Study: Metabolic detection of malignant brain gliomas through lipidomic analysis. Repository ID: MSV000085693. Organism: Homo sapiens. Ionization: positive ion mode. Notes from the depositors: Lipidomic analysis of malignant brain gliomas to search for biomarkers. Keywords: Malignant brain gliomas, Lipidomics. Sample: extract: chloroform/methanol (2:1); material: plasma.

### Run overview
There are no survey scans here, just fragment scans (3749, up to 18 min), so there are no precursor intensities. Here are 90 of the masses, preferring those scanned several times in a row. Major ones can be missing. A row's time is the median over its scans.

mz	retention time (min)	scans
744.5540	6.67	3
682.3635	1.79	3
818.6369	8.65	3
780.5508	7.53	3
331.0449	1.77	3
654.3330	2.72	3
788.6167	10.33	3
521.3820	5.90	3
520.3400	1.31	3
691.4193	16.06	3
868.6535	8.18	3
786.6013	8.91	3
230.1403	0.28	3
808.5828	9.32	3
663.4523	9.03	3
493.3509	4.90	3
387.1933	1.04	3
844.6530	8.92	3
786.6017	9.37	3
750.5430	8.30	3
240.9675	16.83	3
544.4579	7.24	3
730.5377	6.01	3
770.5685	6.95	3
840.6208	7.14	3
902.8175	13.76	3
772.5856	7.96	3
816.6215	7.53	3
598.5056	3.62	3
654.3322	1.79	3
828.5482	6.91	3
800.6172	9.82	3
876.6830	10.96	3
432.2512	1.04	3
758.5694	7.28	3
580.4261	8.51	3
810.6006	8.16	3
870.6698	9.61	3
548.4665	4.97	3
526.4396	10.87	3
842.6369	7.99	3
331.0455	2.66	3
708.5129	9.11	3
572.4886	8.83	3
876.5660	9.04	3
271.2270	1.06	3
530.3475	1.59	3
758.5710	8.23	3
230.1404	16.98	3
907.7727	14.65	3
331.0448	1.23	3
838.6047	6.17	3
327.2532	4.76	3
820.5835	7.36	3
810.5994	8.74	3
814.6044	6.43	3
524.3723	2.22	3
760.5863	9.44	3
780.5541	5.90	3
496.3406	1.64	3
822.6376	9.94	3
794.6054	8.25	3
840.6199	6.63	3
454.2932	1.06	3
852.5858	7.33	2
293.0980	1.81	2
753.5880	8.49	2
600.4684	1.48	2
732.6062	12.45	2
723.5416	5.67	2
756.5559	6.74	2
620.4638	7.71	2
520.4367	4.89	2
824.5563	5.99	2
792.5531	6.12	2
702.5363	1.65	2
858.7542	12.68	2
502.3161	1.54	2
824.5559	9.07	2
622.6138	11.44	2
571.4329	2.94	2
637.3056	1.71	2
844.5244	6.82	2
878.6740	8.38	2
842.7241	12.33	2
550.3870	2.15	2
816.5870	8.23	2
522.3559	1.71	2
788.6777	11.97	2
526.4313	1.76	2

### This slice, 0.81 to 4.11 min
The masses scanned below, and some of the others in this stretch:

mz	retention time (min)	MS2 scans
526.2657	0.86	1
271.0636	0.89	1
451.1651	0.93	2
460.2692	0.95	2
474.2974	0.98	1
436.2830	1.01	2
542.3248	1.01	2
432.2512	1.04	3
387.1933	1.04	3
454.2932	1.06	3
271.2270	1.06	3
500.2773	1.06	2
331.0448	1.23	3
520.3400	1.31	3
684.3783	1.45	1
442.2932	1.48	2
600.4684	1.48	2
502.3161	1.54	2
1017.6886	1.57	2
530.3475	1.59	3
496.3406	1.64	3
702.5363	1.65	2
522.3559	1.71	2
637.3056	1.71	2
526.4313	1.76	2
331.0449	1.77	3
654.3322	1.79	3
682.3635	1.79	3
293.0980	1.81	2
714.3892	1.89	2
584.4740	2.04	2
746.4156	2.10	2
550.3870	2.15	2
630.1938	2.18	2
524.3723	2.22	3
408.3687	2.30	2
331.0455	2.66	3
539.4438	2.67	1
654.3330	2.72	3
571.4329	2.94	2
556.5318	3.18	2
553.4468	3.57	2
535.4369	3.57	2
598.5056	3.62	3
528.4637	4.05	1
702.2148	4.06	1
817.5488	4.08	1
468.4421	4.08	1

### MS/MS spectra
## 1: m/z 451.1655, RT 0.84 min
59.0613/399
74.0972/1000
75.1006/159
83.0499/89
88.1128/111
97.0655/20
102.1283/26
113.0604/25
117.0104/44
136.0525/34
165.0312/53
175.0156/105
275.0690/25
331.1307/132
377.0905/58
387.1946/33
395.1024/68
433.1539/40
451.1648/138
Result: Low-mass fragments fit 88.1128 C5H14N+, 83.0499 C5H7O+, 74.0972 C4H12N+, 59.0613 C2H7N2+. Candidate ion formulas, none certain: C21H28N2O7P+ 0.10.

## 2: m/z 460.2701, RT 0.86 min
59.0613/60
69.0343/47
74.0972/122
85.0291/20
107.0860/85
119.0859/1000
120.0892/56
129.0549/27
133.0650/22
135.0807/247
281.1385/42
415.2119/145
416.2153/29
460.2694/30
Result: Low-mass fragments fit 119.0859 C9H11+, 107.0860 C8H11+, 74.0972 C4H12N+, 59.0613 C2H7N2+. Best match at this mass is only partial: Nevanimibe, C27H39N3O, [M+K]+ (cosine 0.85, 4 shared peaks).

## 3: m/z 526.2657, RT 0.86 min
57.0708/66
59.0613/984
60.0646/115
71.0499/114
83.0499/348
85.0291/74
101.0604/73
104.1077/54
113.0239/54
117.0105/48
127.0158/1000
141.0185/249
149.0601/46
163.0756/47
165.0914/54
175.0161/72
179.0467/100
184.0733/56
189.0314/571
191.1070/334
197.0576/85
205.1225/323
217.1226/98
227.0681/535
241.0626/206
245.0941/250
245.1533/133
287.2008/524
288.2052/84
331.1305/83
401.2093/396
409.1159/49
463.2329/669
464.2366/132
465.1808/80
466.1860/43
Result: Low-mass fragments fit 113.0239 C5H5O3+, 104.1077 C5H14NO+, 101.0604 C5H9O2+, 85.0291 C4H5O2+, 83.0499 C5H7O+, 71.0499 C4H7O+, 59.0613 C2H7N2+, 57.0708 C4H9+.

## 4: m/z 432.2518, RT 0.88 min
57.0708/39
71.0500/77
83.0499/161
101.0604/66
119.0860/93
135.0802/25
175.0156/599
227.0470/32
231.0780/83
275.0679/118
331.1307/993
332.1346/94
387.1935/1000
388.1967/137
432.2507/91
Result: Low-mass fragments fit 119.0860 C9H11+, 101.0604 C5H9O2+, 83.0499 C5H7O+, 71.0500 C4H7O+. Candidate ion formulas, none certain: C21H39NO6P+ 0.43.

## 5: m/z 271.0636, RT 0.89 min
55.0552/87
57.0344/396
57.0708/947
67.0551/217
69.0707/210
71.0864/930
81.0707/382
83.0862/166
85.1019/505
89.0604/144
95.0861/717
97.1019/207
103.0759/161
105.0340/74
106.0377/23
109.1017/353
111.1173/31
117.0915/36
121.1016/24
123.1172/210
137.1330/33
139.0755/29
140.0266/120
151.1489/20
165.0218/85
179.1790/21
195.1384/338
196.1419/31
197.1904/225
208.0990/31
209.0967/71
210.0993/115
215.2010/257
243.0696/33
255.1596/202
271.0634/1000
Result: Composition C15H12ClN2O+; not identified further. A better scan would help confirm this.

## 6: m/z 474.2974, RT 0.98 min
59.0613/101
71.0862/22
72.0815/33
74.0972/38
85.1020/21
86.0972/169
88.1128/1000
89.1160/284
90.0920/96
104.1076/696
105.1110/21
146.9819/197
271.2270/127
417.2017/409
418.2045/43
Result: Likely the lipid LPC O-14:1 (C22H46NO6P, [M+Na]+).
Peaks:
271.2270 C16H31O3+
146.9819 C2H5NaO4P+
104.1076 C5H14NO+
90.0920 C4H12NO+
88.1128 C5H14N+
86.0972 C5H12N+

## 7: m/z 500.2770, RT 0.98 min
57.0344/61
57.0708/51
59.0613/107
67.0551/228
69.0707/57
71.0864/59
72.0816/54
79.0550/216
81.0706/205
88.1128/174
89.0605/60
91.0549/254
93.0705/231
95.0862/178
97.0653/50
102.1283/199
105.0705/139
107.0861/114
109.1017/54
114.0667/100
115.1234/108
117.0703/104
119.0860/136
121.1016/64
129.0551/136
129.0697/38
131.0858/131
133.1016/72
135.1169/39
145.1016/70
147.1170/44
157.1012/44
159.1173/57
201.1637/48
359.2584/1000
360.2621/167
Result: Level 3: LPE 20:5 | C25H42NO7P | [M+H]+. Double-bond position and branching are not determined.
Peaks:
359.2584 C23H35O3+
201.1637 C15H21+
159.1173 C12H15+
157.1012 C12H13+
147.1170 C11H15+
145.1016 C11H13+
133.1016 C10H13+
131.0858 C10H11+
129.0551 C6H9O3+
121.1016 C9H13+
119.0860 C9H11+
117.0703 C9H9+
109.1017 C8H13+
107.0861 C8H11+
105.0705 C8H9+
102.1283 C6H16N+
97.0653 C6H9O+
95.0862 C7H11+
93.0705 C7H9+
91.0549 C7H7+
88.1128 C5H14N+
81.0706 C6H9+
79.0550 C6H7+
72.0816 C4H10N+
71.0864 C5H11+
69.0707 C5H9+
67.0551 C5H7+
57.0708 C4H9+
57.0344 C3H5O+

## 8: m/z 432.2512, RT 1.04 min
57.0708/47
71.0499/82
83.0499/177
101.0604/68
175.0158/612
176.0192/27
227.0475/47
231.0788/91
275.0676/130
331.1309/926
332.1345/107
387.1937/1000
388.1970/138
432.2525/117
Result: Mass differences fit C2H7N to 387.1937. Low-mass fragments fit 101.0604 C5H9O2+, 83.0499 C5H7O+, 71.0499 C4H7O+.

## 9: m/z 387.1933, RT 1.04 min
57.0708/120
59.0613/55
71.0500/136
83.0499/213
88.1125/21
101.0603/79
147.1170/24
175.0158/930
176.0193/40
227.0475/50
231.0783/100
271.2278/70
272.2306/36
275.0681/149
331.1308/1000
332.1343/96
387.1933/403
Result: Ion formula probably C21H27N2O5+.
Peaks:
387.1933 C21H27N2O5+ (precursor)
331.1308 C17H19N2O5+
275.0681 C13H11N2O5+
231.0783 C12H11N2O3+
227.0475 C12H7N2O3+
101.0603 C5H9O2+
83.0499 C5H7O+
71.0500 C4H7O+
59.0613 C2H7N2+
57.0708 C4H9+

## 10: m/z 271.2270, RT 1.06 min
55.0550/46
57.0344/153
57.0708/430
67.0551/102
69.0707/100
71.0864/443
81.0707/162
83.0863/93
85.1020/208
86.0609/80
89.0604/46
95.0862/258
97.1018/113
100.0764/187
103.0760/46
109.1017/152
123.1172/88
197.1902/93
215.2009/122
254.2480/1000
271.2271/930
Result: Composition C16H31O3+; not identified further. Likely class: Glycerolipids.
Peaks:
271.2271 C16H31O3+ (precursor)
215.2009 C13H27O2+
197.1902 C13H25O+
123.1172 C9H15+
109.1017 C8H13+
103.0760 C5H11O2+
97.1018 C7H13+
95.0862 C7H11+
85.1020 C6H13+
83.0863 C6H11+
81.0707 C6H9+
71.0864 C5H11+
69.0707 C5H9+
67.0551 C5H7+
57.0708 C4H9+
57.0344 C3H5O+
55.0550 C4H7+

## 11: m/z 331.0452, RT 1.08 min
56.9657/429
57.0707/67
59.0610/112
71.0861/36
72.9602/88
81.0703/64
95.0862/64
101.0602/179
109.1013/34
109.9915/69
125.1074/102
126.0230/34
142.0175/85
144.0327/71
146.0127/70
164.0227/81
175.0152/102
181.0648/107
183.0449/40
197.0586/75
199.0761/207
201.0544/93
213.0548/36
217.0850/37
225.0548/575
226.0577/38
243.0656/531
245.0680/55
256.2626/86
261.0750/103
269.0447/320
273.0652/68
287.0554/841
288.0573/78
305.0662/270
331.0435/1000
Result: Mass differences fit CO2 to 287.0554. Low-mass fragments fit 125.1074 C7H13N2+, 95.0862 C7H11+, 81.0703 C6H9+, 59.0610 C2H7N2+, 57.0707 C4H9+.

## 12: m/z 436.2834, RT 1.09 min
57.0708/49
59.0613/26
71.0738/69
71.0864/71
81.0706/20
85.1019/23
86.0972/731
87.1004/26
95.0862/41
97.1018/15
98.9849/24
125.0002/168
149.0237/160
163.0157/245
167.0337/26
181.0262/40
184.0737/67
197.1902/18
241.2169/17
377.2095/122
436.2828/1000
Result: A weak lead: LPC 13:0, C21H44NO7P, [M+H-H2O]+. This ion alone may not settle the call.
Peaks:
436.2828 C21H43NO6P+ (precursor)
377.2095 C18H34O6P+
184.0737 C5H15NO4P+
181.0262 C5H10O5P+
163.0157 C5H8O4P+
149.0237 C8H5O3+
125.0002 C2H6O4P+
95.0862 C7H11+
86.0972 C5H12N+
71.0864 C5H11+
57.0708 C4H9+

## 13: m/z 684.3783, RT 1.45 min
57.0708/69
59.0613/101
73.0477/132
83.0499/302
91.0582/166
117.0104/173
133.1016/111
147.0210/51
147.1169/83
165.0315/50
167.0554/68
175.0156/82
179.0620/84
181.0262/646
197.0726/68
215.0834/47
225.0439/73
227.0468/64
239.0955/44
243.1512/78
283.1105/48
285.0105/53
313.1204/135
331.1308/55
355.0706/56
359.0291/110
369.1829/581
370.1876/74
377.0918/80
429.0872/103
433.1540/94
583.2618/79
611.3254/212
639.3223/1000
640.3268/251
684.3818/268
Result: Mass differences fit C2H7N to 639.3223. Low-mass fragments fit 147.1169 C11H15+, 133.1016 C10H13+, 83.0499 C5H7O+, 59.0613 C2H7N2+, 57.0708 C4H9+.

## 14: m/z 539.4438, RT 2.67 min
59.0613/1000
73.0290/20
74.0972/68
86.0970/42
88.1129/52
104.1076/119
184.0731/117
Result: Low-mass fragments fit 104.1076 C5H14NO+, 88.1129 C5H14N+, 74.0972 C4H12N+, 59.0613 C2H7N2+. Candidate ion formulas, none certain: C31H59N2O5+ 0.33.

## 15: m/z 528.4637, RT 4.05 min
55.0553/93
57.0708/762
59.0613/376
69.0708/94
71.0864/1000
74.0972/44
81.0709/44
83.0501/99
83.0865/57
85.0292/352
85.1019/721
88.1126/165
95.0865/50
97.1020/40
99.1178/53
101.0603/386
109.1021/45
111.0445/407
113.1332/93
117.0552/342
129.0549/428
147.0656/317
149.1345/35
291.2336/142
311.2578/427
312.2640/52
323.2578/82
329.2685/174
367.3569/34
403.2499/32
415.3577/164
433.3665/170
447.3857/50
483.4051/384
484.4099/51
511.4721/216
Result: Candidate ion formulas, none certain: C31H62NO5+ 0.76. Under C31H62NO5+: assigned ions: 483.4051 C29H55O5+, 447.3857 C29H51O3+, 415.3577 C28H47O2+, 329.2685 C19H37O4+, 147.0656 C6H11O4+, 129.0549 C6H9O3+, 117.0552 C5H9O3+, 113.1332 C8H17+, 111.0445 C6H7O2+, 109.1021 C8H13+, 101.0603 C5H9O2+, 99.1178 C7H15+, 97.1020 C7H13+, 95.0865 C7H11+, 85.1019 C6H13+, 85.0292 C4H5O2+, 83.0865 C6H11+, 83.0501 C5H7O+, 81.0709 C6H9+, 71.0864 C5H11+, 69.0708 C5H9+, 57.0708 C4H9+, 55.0553 C4H7+.

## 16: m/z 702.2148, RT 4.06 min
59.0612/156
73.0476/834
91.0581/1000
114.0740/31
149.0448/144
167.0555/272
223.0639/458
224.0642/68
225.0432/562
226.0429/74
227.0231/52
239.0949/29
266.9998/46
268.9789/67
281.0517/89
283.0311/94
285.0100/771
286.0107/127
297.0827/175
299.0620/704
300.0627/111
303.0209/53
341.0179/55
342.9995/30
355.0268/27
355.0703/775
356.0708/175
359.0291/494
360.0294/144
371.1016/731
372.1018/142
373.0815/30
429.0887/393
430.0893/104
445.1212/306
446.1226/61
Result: Reads as siloxane background ion.

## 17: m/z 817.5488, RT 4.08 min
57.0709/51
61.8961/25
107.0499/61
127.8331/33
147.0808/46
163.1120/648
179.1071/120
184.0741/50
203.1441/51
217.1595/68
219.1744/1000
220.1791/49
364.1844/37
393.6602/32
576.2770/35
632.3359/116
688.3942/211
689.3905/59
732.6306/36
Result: Ion formula probably C48H73N4O7+.
Chance of each structure for C48H69N3O7 [M+NH4]+:
CC(C)(C)c1cc(Cn2c(=O)n(Cc3cc(C(C)(C)C)c(O)c(C(C)(C)C)c3)c(=O)n(Cc3cc(C(C)(C)C)c(O)c(C(C)(C)CO)c3)c2=O)cc(C(C)(C)C)c1O (in silico), p=7%
CC(C)(C)c1cc(Cn2c(=O)n(Cc3cc(C(C)(C)C)c(O)c(C(C)(C)C)c3)c(=O)n(Cc3cc(C(C)(C)C)c(O)c(C(C)(C)C)c3O)c2=O)cc(C(C)(C)C)c1O (in silico), p=5%
CC(C)(C)c1cc(Cn2c(=O)n(Cc3cc(C(C)(C)C)c(O)c(C(C)(C)C)c3)c(=O)n(C(O)c3cc(C(C)(C)C)c(O)c(C(C)(C)C)c3)c2=O)cc(C(C)(C)C)c1O (in silico), p=4%
something else, p=84%
Peaks:
689.3905 C39H53N4O7+
632.3359 C36H46N3O7+
217.1595 C15H21O+
203.1441 C14H19O+
179.1071 C11H15O2+
163.1120 C11H15O+
147.0808 C10H11O+
107.0499 C7H7O+
57.0709 C4H9+

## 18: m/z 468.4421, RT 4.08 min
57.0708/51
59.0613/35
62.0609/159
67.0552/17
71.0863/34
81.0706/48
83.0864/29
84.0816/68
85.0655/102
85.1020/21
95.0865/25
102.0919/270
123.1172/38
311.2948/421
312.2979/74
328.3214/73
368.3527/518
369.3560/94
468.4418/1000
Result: Likely CCCCCCCCCCCCCCCCCC(=O)OCCN1C(C)(C)CC(O)CC1(C)C or a close isomer (C29H57NO3, [M+H]+). Likely class: Fatty Acyls.
Peaks:
468.4418 C29H58NO3+ (precursor)
368.3527 C23H46NO2+
328.3214 C20H42NO2+
311.2948 C20H39O2+
123.1172 C9H15+
102.0919 C5H12NO+
95.0865 C7H11+
85.1020 C6H13+
85.0655 C5H9O+
84.0816 C5H10N+
83.0864 C6H11+
81.0706 C6H9+
71.0863 C5H11+
62.0609 C2H8NO+
57.0708 C4H9+

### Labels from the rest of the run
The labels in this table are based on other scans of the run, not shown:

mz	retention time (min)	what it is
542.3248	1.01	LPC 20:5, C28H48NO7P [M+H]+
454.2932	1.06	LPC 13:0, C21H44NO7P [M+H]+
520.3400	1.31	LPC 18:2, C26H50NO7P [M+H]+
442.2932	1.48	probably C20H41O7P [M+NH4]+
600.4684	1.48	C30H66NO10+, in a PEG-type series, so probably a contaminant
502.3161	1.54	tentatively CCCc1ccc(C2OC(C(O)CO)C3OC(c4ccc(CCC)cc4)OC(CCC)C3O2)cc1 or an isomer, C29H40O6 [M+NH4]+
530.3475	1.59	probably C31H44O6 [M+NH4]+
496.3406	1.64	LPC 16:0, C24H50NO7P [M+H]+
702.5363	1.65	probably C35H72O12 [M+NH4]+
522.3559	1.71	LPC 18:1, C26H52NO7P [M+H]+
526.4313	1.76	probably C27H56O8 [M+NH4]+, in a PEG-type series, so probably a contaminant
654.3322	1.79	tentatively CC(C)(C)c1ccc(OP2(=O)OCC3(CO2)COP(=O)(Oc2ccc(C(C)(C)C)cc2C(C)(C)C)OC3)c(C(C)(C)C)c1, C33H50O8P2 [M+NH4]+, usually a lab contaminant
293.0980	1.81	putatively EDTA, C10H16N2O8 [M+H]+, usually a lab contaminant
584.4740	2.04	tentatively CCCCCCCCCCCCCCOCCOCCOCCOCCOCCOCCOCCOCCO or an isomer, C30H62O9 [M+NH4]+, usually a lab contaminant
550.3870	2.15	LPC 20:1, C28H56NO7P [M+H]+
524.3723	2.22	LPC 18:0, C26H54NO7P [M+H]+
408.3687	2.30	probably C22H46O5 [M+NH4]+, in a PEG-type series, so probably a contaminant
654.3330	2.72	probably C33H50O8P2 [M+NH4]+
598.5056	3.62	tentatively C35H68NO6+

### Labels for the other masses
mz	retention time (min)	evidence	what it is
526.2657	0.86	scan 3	unlabelled
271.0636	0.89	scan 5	probably C15H12ClN2O+
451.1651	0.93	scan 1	unlabelled
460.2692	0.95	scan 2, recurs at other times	unlabelled (perhaps background, or a peak's tail)
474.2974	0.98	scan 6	likely LPC O-14:1, C22H46NO6P [M+Na]+
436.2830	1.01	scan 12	tentatively LPC 13:0, C21H44NO7P [M+H-H2O]+, often an added standard
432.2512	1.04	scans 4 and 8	unlabelled
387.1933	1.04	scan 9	tentatively C21H27N2O5+
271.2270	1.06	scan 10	C16H31O3+
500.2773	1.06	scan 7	LPE 20:5, C25H42NO7P [M+H]+
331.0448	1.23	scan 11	unlabelled
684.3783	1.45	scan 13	unlabelled
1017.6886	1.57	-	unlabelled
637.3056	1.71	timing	probably [M+H]+ of the molecule that gives 654.3322 (C33H50O8P2), usually a lab contaminant
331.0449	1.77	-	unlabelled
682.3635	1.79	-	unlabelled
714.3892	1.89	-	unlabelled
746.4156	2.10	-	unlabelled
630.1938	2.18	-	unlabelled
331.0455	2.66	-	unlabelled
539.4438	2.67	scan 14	unlabelled
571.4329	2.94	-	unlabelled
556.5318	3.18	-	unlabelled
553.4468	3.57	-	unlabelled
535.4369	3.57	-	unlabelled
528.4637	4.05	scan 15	unlabelled
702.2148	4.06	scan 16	probably a siloxane background ion
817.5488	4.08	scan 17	tentatively C48H73N4O7+
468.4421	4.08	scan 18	likely CCCCCCCCCCCCCCCCCC(=O)OCCN1C(C)(C)CC(O)CC1(C)C or an isomer, C29H57NO3 [M+H]+, usually a lab contaminant

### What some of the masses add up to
- At 1.79 min, 2 masses probably come from one molecule, tentatively CC(C)(C)c1ccc(OP2(=O)OCC3(CO2)COP(=O)(Oc2ccc(C(C)(C)C)cc2C(C)(C)C)OC3)c(C(C)(C)C)c1 (C33H50O8P2), usually a lab contaminant: 654.3322 [M+NH4]+ and 637.3056 [M+H]+.